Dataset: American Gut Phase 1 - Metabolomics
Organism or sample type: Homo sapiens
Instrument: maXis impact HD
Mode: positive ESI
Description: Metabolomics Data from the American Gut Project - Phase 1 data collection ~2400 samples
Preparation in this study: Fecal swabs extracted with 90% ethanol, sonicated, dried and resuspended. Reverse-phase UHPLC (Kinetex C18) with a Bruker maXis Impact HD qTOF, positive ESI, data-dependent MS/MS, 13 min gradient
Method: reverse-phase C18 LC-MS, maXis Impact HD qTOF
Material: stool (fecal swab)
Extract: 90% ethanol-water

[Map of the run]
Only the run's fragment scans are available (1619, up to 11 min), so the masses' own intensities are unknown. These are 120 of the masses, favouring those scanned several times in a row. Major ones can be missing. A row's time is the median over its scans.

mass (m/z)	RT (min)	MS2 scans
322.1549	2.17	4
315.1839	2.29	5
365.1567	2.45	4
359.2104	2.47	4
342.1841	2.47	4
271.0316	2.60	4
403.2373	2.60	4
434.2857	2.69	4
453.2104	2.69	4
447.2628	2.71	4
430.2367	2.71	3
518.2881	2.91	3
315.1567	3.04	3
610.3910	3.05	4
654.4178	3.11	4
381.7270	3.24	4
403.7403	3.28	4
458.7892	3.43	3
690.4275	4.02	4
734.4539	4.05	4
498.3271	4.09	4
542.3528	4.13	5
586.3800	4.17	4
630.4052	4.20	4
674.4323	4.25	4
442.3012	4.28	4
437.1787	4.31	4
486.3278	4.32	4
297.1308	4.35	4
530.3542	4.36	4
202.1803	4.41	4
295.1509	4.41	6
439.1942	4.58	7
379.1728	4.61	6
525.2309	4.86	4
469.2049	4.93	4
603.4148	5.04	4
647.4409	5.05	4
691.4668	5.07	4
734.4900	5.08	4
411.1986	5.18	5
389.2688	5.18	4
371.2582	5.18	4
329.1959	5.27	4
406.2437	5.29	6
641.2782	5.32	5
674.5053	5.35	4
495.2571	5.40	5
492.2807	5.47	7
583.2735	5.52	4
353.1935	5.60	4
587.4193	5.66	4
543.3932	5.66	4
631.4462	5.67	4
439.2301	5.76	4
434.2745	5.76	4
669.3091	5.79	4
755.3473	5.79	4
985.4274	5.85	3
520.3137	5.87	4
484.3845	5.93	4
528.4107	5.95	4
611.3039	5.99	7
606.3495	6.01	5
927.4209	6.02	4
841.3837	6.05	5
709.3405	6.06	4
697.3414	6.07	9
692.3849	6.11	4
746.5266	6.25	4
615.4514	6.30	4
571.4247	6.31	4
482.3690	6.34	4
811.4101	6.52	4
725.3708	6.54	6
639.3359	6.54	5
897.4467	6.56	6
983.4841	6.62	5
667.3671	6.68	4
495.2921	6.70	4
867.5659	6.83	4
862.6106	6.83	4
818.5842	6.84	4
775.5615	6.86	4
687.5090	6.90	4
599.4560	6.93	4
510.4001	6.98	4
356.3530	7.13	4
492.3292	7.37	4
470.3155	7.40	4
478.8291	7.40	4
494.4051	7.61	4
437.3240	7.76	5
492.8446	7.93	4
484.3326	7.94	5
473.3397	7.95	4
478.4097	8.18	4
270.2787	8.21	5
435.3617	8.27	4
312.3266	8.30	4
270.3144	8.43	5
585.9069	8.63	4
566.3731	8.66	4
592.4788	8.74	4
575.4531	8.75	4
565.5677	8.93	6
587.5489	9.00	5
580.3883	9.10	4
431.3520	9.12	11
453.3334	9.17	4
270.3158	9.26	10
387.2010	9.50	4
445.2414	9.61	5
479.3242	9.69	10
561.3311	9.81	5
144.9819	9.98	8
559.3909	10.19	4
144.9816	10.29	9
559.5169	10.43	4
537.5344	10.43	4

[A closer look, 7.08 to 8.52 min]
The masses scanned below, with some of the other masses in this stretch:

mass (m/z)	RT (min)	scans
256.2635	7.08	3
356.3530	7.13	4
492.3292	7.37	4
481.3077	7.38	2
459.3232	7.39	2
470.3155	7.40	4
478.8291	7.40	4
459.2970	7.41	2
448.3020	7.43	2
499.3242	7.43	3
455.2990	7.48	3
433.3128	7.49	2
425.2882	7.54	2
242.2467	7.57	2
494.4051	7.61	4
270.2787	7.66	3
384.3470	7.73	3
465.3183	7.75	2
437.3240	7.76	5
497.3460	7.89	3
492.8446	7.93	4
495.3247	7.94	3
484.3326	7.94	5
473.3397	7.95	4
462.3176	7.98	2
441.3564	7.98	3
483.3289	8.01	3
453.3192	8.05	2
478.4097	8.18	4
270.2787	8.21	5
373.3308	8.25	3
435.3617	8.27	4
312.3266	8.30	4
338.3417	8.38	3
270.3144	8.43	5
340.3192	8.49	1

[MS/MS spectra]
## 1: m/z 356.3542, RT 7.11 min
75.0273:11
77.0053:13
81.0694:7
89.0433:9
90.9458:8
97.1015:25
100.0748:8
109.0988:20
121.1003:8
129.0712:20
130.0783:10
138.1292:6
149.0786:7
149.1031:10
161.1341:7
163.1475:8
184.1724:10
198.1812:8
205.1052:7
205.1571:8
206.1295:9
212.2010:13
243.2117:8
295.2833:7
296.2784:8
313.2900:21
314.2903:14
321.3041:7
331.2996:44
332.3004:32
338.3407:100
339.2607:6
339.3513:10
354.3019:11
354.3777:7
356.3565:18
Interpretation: The ion is C22H46NO2+. This scan alone may not settle the call.

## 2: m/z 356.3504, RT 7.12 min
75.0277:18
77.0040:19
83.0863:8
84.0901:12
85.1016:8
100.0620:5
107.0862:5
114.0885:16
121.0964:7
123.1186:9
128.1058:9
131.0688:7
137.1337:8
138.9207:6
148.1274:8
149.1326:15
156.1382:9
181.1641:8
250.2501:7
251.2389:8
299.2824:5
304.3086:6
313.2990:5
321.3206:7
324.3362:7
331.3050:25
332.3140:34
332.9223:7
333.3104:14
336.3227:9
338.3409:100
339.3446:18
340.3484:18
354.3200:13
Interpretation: Ion formula probably C22H46NO2+. Much of the strong signal is not assigned to this ion.

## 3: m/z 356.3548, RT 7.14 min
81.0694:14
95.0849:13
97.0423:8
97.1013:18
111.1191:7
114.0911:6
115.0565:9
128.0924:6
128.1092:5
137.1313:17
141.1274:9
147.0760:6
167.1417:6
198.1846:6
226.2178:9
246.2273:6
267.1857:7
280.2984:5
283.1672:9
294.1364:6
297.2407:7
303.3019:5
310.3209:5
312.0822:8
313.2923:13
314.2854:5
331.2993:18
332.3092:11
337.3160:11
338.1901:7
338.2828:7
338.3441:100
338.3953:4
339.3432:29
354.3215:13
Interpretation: The ion is C22H46NO2+. This scan alone may not settle the call.

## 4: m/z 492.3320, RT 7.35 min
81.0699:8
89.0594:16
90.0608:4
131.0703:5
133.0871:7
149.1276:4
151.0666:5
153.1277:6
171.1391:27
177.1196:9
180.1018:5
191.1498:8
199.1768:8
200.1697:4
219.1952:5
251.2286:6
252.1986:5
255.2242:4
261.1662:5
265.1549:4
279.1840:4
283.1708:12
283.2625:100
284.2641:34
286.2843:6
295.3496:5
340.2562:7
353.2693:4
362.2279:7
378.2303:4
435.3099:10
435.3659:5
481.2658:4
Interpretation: Ion formula probably C28H46NO6+. (p = 0.85).
Peak assignments:
m/z 81.0699 C6H9+
m/z 131.0703 C6H11O3+
m/z 153.1277 C10H17O+
m/z 180.1018 C10H14NO2+
m/z 219.1952 C12H27O3+
m/z 283.2625 C18H35O2+
m/z 435.3099 C26H43O5+ loss of C2H3NO

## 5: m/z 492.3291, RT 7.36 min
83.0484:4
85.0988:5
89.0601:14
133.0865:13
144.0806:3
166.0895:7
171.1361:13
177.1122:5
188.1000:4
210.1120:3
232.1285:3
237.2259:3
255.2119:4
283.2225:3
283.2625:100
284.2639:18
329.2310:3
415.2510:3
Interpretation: Ion formula probably C28H46NO6+. This scan alone may not settle the call. (p = 0.79).
Peak assignments:
m/z 283.2625 C18H35O2+

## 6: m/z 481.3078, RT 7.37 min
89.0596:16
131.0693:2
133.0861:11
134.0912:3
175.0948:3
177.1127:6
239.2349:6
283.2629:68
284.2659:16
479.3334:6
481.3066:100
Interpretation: Small ions: 89.0596 C4H9O2+. Often a marker: 89.0596 (polyethylene glycol unit); isomers are possible.

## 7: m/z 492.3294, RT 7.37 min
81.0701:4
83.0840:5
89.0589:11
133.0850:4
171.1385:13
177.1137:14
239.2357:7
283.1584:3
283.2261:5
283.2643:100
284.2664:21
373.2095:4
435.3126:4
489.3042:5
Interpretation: Ion formula probably C28H46NO6+. This scan alone may not settle the call. (p = 0.81).
Peak assignments:
m/z 171.1385 C10H19O2+
m/z 239.2357 C16H31O+
m/z 283.2261 C17H31O3+
m/z 283.2643 C18H35O2+

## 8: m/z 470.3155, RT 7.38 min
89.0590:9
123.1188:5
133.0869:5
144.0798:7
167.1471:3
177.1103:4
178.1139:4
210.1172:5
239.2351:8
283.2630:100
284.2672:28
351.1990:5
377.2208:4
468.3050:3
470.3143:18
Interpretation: Small ions: 144.0798 C10H10N+, 89.0590 C4H9O2+.

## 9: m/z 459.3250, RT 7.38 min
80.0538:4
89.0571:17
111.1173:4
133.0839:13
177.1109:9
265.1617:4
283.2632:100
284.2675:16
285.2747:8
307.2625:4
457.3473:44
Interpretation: Ion formula probably C30H44NaO2+. Another ion of the same compound would help confirm this. (p = 0.57).
Peak assignments:
m/z 111.1173 C8H15+
m/z 283.2632 C18H35O2+

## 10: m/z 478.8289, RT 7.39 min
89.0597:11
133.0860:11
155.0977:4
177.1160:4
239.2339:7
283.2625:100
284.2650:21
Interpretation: Small ions: 89.0597 C4H9O2+.

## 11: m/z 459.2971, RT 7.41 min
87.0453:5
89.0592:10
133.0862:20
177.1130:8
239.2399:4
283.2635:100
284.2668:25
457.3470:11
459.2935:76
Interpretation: Losses from the precursor: C6H8O6 to 283.2635. Small ions: 89.0592 C4H9O2+. Tentative formulas, best first: C23H44N2O5P+ 0.12.

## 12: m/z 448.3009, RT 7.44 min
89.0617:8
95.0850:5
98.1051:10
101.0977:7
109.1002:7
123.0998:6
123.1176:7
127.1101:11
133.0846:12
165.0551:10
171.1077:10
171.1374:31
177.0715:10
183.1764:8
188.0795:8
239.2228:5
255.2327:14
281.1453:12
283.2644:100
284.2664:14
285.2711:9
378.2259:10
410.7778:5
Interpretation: Small ions: 109.1002 C8H13+, 95.0850 C7H11+.

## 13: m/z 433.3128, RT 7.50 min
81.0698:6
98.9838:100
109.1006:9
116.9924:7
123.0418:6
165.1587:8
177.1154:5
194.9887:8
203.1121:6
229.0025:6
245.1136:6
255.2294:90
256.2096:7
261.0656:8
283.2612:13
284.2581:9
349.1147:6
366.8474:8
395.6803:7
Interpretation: Small ions: 109.1006 C8H13+, 81.0698 C6H9+.

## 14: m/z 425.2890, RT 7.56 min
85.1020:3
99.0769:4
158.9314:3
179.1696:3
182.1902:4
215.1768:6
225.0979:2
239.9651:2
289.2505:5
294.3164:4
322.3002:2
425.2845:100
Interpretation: Ion formula probably C22H42NaO6+. This scan alone may not settle the call.

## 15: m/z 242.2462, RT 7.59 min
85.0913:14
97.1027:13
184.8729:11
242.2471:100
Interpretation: The ion is C15H32NO+. This scan alone may not settle the call.

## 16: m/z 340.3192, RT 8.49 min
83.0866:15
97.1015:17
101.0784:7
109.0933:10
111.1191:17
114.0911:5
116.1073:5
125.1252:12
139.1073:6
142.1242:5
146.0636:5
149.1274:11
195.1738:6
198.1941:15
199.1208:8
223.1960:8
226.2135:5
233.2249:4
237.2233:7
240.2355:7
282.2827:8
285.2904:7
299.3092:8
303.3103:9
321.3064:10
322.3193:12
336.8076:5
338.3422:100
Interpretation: Small ions: 116.1073 C6H14NO+, 97.1015 C7H13+.

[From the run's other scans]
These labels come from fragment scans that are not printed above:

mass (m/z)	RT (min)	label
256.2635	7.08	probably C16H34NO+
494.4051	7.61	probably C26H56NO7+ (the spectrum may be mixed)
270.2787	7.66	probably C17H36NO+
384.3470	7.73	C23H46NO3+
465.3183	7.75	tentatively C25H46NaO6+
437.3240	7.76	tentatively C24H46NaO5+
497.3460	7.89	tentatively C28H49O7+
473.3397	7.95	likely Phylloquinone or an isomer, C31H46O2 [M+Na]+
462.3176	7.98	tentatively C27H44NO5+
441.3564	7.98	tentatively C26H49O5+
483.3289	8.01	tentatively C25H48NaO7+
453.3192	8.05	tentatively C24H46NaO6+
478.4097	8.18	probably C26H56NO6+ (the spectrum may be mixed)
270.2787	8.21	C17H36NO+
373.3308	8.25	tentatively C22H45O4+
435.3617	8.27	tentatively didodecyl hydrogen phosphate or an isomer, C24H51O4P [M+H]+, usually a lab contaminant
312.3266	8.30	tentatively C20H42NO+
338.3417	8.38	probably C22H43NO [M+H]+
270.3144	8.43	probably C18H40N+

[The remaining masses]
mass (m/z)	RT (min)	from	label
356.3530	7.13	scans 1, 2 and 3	probably C22H46NO2+
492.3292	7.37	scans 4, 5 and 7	tentatively C28H46NO6+
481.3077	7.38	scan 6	unknown
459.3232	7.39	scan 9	tentatively C30H44NaO2+
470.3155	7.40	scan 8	unknown
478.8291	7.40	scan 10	unknown
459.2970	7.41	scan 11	unknown
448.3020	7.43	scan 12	unknown
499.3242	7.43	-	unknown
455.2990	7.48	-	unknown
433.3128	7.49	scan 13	unknown
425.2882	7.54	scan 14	tentatively C22H42NaO6+
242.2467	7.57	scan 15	probably C15H32NO+
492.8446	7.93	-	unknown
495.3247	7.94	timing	probably [M+2Na-H]+ of the molecule that gives 473.3397 (likely Phylloquinone or an isomer)
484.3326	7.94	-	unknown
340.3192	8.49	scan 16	unknown

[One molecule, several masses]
- At 7.95 min, 2 masses probably come from one molecule, likely Phylloquinone or an isomer (C31H46O2): 473.3397 [M+Na]+ and 495.3247 [M+2Na-H]+.